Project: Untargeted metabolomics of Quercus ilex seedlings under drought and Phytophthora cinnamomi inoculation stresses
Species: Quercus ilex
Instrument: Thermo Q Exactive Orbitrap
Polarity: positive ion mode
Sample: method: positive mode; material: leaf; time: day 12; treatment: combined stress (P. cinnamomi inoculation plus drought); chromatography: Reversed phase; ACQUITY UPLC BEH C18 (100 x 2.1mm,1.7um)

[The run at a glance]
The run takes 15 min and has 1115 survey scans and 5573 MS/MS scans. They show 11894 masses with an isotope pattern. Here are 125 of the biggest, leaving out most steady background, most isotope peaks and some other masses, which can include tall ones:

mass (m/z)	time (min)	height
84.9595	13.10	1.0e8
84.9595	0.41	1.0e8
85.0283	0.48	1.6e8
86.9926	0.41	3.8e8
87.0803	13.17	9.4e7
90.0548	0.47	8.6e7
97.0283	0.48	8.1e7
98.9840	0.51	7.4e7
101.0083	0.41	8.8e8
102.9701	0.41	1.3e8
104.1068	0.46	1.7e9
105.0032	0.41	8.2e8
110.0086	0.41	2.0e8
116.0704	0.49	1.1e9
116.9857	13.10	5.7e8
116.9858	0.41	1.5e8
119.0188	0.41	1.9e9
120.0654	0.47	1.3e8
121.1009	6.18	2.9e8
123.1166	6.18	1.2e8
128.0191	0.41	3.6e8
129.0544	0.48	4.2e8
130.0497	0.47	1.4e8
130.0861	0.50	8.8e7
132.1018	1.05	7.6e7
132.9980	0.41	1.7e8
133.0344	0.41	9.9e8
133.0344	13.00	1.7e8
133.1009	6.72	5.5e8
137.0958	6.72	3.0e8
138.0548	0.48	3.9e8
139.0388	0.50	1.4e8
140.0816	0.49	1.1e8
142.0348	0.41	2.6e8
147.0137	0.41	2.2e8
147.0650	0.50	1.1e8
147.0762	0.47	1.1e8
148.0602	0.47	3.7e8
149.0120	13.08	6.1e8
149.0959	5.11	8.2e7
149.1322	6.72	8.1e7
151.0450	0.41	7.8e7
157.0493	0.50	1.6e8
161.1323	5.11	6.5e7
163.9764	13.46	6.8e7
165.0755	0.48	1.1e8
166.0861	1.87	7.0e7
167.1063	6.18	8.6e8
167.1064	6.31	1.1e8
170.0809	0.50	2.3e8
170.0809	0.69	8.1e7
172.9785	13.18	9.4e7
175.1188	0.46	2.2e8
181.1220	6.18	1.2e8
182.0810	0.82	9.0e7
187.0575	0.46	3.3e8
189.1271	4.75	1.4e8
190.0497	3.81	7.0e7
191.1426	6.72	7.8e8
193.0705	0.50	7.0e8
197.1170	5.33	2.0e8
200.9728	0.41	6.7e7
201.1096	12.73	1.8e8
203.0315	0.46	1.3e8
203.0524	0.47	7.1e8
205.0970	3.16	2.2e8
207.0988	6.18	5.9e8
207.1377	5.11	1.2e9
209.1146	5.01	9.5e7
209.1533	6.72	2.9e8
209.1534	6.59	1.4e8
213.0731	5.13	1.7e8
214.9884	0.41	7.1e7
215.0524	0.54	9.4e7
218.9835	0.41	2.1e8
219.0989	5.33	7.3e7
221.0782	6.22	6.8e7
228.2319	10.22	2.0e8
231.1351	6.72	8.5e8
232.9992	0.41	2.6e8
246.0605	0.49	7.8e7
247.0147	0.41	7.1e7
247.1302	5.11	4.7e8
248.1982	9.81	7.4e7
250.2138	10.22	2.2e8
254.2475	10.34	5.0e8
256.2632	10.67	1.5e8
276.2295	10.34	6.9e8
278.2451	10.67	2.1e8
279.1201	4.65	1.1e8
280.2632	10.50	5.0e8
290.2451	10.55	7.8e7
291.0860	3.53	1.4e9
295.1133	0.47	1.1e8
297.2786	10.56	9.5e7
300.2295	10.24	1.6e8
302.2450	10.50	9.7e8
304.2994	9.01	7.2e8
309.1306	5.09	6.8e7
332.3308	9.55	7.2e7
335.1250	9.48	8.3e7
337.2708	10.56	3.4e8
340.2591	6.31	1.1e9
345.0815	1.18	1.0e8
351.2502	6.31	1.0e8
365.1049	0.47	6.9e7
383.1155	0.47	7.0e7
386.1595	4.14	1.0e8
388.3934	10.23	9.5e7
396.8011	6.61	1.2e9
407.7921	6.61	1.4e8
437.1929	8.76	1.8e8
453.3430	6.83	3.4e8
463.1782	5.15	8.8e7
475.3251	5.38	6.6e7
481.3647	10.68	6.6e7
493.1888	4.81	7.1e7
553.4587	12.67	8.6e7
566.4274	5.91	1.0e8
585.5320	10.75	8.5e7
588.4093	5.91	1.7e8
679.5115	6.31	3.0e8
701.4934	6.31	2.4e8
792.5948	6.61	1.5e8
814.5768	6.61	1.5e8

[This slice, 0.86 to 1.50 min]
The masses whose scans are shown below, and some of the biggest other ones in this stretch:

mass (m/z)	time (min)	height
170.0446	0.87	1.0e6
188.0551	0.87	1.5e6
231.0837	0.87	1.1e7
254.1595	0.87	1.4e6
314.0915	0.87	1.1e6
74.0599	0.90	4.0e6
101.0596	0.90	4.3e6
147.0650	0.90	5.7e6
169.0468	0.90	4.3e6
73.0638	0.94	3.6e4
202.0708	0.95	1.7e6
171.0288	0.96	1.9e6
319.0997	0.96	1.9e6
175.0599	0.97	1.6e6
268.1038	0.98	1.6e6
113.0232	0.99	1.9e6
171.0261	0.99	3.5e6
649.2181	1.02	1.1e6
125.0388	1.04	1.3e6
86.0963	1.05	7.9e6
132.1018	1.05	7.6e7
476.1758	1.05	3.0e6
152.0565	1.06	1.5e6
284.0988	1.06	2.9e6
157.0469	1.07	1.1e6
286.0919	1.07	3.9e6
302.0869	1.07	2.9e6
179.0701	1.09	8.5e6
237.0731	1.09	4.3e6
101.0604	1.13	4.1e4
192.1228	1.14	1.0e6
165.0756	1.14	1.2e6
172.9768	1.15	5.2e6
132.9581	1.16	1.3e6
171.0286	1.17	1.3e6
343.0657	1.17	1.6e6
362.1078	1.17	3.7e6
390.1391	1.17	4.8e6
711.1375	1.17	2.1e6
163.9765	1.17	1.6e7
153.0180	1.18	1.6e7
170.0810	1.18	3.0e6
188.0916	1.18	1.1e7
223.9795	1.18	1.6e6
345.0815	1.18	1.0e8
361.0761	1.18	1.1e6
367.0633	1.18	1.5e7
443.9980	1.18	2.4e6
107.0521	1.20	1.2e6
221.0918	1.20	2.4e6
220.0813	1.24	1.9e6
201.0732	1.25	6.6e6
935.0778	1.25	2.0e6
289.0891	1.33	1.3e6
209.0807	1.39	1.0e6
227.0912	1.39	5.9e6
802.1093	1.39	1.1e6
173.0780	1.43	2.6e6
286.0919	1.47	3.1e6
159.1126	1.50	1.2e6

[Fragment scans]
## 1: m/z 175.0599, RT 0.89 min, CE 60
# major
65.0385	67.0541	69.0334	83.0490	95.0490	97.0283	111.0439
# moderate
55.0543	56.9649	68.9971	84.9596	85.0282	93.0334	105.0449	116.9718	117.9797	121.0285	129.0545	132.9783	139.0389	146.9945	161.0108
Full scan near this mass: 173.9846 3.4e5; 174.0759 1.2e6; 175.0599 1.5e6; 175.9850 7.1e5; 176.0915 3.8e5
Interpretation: The ion is best explained as C7H11O5+.
Annotated peaks:
- 55.0543 C4H7+
- 65.0385 C5H5+
- 67.0541 C5H7+
- 68.9971 C3HO2+
- 69.0334 C4H5O+
- 83.0490 C5H7O+
- 85.0282 C4H5O2+
- 93.0334 C6H5O+
- 95.0490 C6H7O+
- 97.0283 C5H5O2+
- 111.0439 C6H7O2+
- 121.0285 C7H5O2+
- 129.0545 C6H9O3+
- 139.0389 C7H7O3+

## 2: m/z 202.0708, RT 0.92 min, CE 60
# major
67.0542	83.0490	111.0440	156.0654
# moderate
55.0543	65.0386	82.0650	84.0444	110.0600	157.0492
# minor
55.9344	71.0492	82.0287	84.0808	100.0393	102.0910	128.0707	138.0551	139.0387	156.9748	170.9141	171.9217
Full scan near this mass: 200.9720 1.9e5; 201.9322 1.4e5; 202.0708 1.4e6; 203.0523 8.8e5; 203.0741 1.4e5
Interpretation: The ion is C8H12NO5+.
Annotated peaks:
- 55.0543 C4H7+
- 65.0386 C5H5+
- 67.0542 C5H7+
- 71.0492 C4H7O+
- 82.0650 C5H8N+
- 83.0490 C5H7O+
- 84.0444 C4H6NO+
- 100.0393 C4H6NO2+
- 110.0600 C6H8NO+
- 111.0440 C6H7O2+
- 128.0707 C6H10NO2+
- 138.0551 C7H8NO2+
- 139.0387 C7H7O3+
- 156.0654 C7H10NO3+
- 157.0492 C7H9O4+

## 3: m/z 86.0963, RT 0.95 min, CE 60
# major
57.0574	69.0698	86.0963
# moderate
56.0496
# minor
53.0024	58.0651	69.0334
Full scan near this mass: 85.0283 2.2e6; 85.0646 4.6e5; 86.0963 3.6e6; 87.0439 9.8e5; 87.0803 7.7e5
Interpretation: The ion is C5H12N+. Possibly formed in the source.
Annotated peaks:
- 56.0496 C3H6N+
- 58.0651 C3H8N+
- 69.0698 C5H9+
- 86.0963 precursor

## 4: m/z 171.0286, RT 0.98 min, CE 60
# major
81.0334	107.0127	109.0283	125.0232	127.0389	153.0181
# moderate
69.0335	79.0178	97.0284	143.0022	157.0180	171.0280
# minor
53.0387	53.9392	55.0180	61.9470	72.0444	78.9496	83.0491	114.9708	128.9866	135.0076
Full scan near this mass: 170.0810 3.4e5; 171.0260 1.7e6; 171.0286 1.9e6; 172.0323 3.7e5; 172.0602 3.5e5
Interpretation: Level 3: C7H6O5 | [M+H]+ | Gallic acid or isomer | O=C(O)c1cc(O)c(O)c(O)c1.
Annotated peaks:
- 53.0387 C4H5+
- 55.0180 C3H3O+
- 69.0335 C4H5O+
- 79.0178 C5H3O+
- 81.0334 C5H5O+
- 97.0284 C5H5O2+
- 109.0283 C6H5O2+
- 125.0232 C6H5O3+
- 127.0389 C6H7O3+
- 153.0181 C7H5O4+
- 171.0280 precursor

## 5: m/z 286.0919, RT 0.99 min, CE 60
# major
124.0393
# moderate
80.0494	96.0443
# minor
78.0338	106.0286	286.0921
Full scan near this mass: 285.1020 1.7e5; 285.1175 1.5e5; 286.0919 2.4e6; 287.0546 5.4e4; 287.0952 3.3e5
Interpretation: The ion is C12H16NO7+.
Annotated peaks:
- 78.0338 C5H4N+
- 80.0494 C5H6N+
- 96.0443 C5H6NO+
- 106.0286 C6H4NO+
- 124.0393 C6H6NO2+
- 286.0921 precursor

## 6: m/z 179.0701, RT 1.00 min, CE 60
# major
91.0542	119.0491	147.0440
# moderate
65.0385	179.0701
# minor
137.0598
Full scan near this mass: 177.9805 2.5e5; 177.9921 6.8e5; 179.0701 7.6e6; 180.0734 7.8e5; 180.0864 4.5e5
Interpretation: Tentatively Methyl 4-hydroxycinnamate, COC(=O)C=Cc1ccc(O)cc1 (C10H10O3, [M+H]+).
Annotated peaks:
- 65.0385 C5H5+
- 91.0542 C7H7+
- 119.0491 C8H7O+
- 137.0598 C8H9O2+
- 147.0440 C9H7O2+
- 179.0701 precursor
Candidates for C10H10O3 [M+H]+, with the chance of each:
- Methyl 4-hydroxycinnamate, COC(=O)C=Cc1ccc(O)cc1: 52%
- other: 48%

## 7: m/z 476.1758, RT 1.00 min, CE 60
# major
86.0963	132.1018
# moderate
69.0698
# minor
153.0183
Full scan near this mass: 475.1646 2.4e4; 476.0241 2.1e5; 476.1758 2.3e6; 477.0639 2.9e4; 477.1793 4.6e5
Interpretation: Tentative composition C20H30NO12+.
Annotated peaks:
- 69.0698 C5H9+
- 86.0963 C5H12N+
- 132.1018 C6H14NO2+
- 153.0183 C7H5O4+

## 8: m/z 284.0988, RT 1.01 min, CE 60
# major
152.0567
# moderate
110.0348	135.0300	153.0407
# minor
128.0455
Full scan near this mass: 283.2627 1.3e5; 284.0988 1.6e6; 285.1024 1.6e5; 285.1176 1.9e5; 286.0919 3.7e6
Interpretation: C10H14N5O5+; most likely C10H13N5O5 as [M+H]+. No structure assigned. Likely class: Purine nucleosides.
Annotated peaks:
- 110.0348 C4H4N3O+
- 128.0455 C4H6N3O2+
- 135.0300 C5H3N4O+
- 152.0567 C5H6N5O+
- 153.0407 C5H5N4O2+
Candidates for C10H13N5O5 [M+H]+, with the chance of each:
- Guanosine, Nc1nc2c(ncn2C2OC(CO)C(O)C2O)c(=O)[nH]1: 43%
- other: 57%

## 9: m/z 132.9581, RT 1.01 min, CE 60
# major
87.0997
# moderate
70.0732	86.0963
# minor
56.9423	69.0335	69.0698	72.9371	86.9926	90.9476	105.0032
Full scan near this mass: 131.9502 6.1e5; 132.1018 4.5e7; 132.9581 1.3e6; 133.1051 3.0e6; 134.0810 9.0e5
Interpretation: Reads as inorganic or metal-containing ion. This scan alone may not settle the call. The spectrum may be mixed.

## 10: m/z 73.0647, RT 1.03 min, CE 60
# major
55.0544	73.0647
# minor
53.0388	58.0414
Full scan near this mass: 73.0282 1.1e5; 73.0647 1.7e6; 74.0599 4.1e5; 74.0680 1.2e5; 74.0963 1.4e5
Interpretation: C4H9O+; most likely C4H8O as [M+H]+. No structure assigned.
Annotated peaks:
- 55.0544 C4H7+
- 73.0647 precursor
Candidates for C4H8O [M+H]+, with the chance of each:
- Butanone, CCC(C)=O: 30%
- 2-methylpropanal, CC(C)C=O: 11%
- other: 59%

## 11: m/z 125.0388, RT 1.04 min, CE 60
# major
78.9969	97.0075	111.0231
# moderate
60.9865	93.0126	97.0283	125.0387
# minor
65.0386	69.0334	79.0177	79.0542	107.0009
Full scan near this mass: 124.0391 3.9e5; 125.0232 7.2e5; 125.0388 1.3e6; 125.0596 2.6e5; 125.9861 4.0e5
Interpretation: Likely aluminium adduct ion: AlC2H10O4+.

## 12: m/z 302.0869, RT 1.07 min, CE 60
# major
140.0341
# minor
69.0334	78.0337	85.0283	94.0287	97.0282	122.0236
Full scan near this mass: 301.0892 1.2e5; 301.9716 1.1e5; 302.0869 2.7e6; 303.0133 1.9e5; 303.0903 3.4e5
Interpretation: The ion is C12H16NO8+.
Annotated peaks:
- 69.0334 C4H5O+
- 78.0337 C5H4N+
- 85.0283 C4H5O2+
- 122.0236 C6H4NO2+
- 140.0341 C6H6NO3+

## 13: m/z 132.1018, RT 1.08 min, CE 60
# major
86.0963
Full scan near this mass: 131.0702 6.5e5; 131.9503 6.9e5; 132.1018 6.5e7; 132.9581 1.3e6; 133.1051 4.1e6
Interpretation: C6H14NO2+; most likely C6H13NO2 as [M+H]+. No structure assigned. Likely class: Carboxylic acids and derivatives.
Annotated peaks:
- 86.0963 C5H12N+
Candidates for C6H13NO2 [M+H]+, with the chance of each:
- Leucine, CC(C)CC(N)C(=O)O: 34%
- Isoleucine, CCC(C)C(N)C(=O)O: 7%
- 3-aminopentan-3-yl formate, CCC(N)(CC)OC=O: 4%
- other: 55%

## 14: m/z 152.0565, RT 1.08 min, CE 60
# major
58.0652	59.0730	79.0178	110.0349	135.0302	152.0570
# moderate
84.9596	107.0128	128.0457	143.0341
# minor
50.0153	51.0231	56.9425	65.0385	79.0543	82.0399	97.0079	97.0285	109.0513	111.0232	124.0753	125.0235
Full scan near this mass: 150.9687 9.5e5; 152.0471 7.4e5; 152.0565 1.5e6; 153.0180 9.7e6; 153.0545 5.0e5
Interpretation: Comes out with scan 8, whose fragments include this mass, so it may be a piece broken off in the ion source. From this scan alone: Mass differences fit NH3 to 135.0302. Fragments with one fitting formula: 135.0302 C5H3N4O+, 110.0349 C4H4N3O+, 97.0285 C5H5O2+, 82.0399 C3H4N3+, 79.0543 C6H7+, 79.0178 C5H3O+, 58.0652 C3H8N+. Formula: undetermined. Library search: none.

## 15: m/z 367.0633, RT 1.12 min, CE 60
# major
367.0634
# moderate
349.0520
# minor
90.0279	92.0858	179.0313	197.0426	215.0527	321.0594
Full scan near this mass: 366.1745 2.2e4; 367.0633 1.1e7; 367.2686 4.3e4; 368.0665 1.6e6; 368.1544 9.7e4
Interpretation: Tentatively Theogallin, O=C(OC1CC(O)(C(=O)O)CC(O)C1O)c1cc(O)c(O)c(O)c1 (C14H16O10, [M+Na]+). Likely class: Organooxygen compounds. This ion alone may not settle the call.
Annotated peaks:
- 179.0313 C7H8NaO4+
- 197.0426 C7H10NaO5+
- 215.0527 C7H12NaO6+
- 349.0520 C14H14NaO9+
- 367.0634 precursor

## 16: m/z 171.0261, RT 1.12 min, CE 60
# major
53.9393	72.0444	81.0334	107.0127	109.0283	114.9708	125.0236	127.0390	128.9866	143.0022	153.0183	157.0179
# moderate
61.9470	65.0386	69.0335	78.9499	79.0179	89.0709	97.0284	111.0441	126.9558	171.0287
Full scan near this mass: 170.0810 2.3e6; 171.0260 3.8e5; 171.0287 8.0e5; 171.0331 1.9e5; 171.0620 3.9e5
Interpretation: Fragments with one fitting formula: 69.0335 C4H5O+. Formula: undetermined. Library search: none. The spectrum may be mixed.

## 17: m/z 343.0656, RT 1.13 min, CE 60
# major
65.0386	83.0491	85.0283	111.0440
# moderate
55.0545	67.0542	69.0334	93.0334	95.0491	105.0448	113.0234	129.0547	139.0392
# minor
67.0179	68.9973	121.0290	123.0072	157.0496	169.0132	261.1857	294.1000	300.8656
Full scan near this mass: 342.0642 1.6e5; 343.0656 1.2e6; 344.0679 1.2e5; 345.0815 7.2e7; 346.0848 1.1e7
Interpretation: The ion is best explained as C14H15O10+.
Annotated peaks:
- 55.0545 C4H7+
- 65.0386 C5H5+
- 67.0179 C4H3O+
- 67.0542 C5H7+
- 68.9973 C3HO2+
- 69.0334 C4H5O+
- 83.0491 C5H7O+
- 85.0283 C4H5O2+
- 93.0334 C6H5O+
- 95.0491 C6H7O+
- 111.0440 C6H7O2+
- 113.0234 C5H5O3+
- 121.0290 C7H5O2+
- 129.0547 C6H9O3+
- 139.0392 C7H7O3+
- 157.0496 C7H9O4+
- 169.0132 C7H5O5+

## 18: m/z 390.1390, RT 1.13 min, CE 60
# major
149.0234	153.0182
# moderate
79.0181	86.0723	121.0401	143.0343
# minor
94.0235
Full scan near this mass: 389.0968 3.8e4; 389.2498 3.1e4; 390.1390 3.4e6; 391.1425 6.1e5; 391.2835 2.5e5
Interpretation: Tentative composition C16H24NO10+.
Annotated peaks:
- 79.0181 C5H3O+
- 143.0343 C6H7O4+
- 149.0234 C8H5O3+
- 153.0182 C7H5O4+

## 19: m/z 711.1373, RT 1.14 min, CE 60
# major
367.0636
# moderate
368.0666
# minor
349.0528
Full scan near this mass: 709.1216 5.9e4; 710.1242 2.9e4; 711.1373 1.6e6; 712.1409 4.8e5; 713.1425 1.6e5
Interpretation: Comes out with scan 15, and together they fit one molecule, C14H16O10, as [M+Na]+ there and [2M+Na]+ here. That would make the ion C28H32NaO20+.
Annotated peaks:
- 349.0528 C14H14NaO9+
- 367.0636 C14H16NaO10+

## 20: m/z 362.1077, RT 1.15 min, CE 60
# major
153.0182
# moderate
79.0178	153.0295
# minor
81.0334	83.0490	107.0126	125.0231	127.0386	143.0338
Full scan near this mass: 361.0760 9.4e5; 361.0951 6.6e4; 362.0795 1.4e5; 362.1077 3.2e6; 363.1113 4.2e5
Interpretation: Appears at about the same time as scan 15, and together they fit one molecule, C14H16O10, as [M+Na]+ there and [M+NH4]+ here. So this ion is probably C14H20NO10+.
Annotated peaks:
- 79.0178 C5H3O+
- 81.0334 C5H5O+
- 83.0490 C5H7O+
- 125.0231 C6H5O3+
- 143.0338 C6H7O4+
- 153.0182 C7H5O4+

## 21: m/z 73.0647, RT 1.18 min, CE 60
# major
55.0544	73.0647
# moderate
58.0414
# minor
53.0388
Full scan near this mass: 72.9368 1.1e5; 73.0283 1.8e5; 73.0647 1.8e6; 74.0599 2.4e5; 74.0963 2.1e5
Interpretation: C4H9O+; most likely C4H8O as [M+H]+. No structure assigned.
Annotated peaks:
- 55.0544 C4H7+
- 73.0647 precursor
Candidates for C4H8O [M+H]+, with the chance of each:
- Butanone, CCC(C)=O: 30%
- 2-methylpropanal, CC(C)C=O: 11%
- other: 59%

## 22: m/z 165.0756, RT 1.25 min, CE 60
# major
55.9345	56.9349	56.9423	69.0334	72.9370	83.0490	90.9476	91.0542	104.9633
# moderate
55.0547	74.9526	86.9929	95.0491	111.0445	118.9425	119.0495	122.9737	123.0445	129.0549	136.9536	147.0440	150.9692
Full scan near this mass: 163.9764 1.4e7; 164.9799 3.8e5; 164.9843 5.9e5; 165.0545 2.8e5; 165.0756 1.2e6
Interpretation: C6H13O5+; most likely C6H12O5 as [M+H]+. No structure assigned. Much of the strong signal is not assigned to this ion. The spectrum may be mixed.

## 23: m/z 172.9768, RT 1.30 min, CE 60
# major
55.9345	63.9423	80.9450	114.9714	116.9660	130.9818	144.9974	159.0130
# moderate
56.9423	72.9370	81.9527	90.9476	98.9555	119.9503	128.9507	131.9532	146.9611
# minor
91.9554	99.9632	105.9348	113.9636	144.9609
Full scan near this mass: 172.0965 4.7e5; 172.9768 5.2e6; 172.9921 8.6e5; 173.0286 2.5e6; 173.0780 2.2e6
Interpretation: Reads as inorganic or metal-containing ion. The spectrum may be mixed.

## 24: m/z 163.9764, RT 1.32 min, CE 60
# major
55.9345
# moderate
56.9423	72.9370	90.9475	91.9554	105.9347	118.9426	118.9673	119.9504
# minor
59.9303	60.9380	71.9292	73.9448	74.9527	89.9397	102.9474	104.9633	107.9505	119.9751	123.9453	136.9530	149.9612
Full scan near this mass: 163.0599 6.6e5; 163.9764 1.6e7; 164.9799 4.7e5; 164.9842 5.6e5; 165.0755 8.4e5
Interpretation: Reads as inorganic or metal-containing ion.

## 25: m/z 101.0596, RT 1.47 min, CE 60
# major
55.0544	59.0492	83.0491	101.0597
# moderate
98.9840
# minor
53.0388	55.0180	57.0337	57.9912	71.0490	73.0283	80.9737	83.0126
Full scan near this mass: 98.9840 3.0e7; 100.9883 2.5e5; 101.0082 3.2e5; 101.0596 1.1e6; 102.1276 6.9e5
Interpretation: C5H9O2+; most likely C5H8O2 as [M+H]+. No structure assigned. Likely class: Lactones.
Annotated peaks:
- 53.0388 C4H5+
- 55.0180 C3H3O+
- 55.0544 C4H7+
- 57.0337 C3H5O+
- 59.0492 C3H7O+
- 73.0283 C3H5O2+
- 83.0491 C5H7O+
- 101.0597 precursor
Candidates for C5H8O2 [M+H]+, with the chance of each:
- 5-valerolactone, O=C1CCCCO1: 47%
- pent-2-enoic acid, CCC=CC(=O)O: 9%
- 4-ethyloxetan-2-one, CCC1CC(=O)O1: 5%
- other: 39%

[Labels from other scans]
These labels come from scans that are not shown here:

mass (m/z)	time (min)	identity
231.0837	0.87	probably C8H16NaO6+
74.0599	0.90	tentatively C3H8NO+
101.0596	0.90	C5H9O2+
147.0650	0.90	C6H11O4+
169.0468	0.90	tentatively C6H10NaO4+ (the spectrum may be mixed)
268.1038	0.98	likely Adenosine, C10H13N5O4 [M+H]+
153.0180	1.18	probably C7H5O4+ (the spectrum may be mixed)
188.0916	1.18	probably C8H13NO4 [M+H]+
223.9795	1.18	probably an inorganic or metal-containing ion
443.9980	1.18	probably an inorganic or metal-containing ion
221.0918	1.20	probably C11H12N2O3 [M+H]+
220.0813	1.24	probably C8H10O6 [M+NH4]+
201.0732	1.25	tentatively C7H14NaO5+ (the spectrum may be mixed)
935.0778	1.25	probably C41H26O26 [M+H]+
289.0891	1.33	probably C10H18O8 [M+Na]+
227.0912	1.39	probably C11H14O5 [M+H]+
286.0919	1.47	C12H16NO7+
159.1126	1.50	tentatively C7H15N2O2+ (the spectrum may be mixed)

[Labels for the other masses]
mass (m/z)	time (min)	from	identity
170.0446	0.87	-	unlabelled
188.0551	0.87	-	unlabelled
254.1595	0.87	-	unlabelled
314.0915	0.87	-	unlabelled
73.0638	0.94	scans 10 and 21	probably C4H8O [M+H]+
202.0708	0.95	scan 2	C8H12NO5+
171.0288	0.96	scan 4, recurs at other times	tentatively Gallic acid or an isomer, C7H6O5 [M+H]+ (perhaps background, or a peak's tail)
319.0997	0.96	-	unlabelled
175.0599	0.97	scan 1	C7H11O5+
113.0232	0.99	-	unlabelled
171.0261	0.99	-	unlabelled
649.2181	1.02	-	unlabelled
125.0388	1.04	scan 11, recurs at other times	probably an aluminium adduct ion (perhaps background, or a peak's tail)
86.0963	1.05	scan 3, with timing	C5H12N+, probably an in-source fragment of the molecule that gives 132.1018 (C6H13NO2)
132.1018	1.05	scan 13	probably C6H13NO2 [M+H]+
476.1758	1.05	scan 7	tentatively C20H30NO12+
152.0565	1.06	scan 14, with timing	probably an in-source fragment of the molecule that gives 284.0988 (C10H13N5O5)
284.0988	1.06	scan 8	probably C10H13N5O5 [M+H]+
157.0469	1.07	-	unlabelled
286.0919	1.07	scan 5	C12H16NO7+
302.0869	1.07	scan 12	C12H16NO8+
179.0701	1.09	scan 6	tentatively Methyl 4-hydroxycinnamate, C10H10O3 [M+H]+
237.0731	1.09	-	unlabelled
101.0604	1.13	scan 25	probably C5H8O2 [M+H]+
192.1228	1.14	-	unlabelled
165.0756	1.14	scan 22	probably C6H12O5 [M+H]+ (the spectrum may be mixed)
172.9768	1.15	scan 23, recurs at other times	probably an inorganic or metal-containing ion (perhaps background, or a peak's tail)
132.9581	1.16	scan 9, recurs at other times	probably an inorganic or metal-containing ion (perhaps background, or a peak's tail)
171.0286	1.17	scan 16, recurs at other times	unlabelled (perhaps background, or a peak's tail)
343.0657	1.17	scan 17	C14H15O10+
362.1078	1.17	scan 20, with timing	probably [M+NH4]+ of the molecule that gives 367.0633 (tentatively Theogallin)
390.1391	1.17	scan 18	tentatively C16H24NO10+
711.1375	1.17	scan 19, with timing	probably [2M+Na]+ of the molecule that gives 367.0633 (tentatively Theogallin)
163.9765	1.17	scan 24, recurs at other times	probably an inorganic or metal-containing ion (perhaps background, or a peak's tail)
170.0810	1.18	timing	probably [M+H-H2O]+ of the molecule that gives 188.0916 (C8H13NO4)
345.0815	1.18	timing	probably [M+H]+ of the molecule that gives 367.0633 (tentatively Theogallin)
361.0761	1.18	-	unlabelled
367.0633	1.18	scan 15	tentatively Theogallin, C14H16O10 [M+Na]+
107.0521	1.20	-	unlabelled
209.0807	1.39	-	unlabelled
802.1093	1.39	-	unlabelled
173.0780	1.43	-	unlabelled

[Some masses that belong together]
- At 1.05 min, 2 masses probably come from one molecule, C6H13NO2: 132.1018 [M+H]+ and 86.0963 fragment.
- At 1.06 min, 2 masses probably come from one molecule, C10H13N5O5: 284.0988 [M+H]+ and 152.0565 fragment.
- At 1.18 min, 4 masses probably come from one molecule, tentatively Theogallin (C14H16O10): 367.0633 [M+Na]+, 345.0815 [M+H]+, 362.1078 [M+NH4]+ and 711.1375 [2M+Na]+.
- At 1.18 min, 2 masses probably come from one molecule, C8H13NO4: 188.0916 [M+H]+ and 170.0810 [M+H-H2O]+.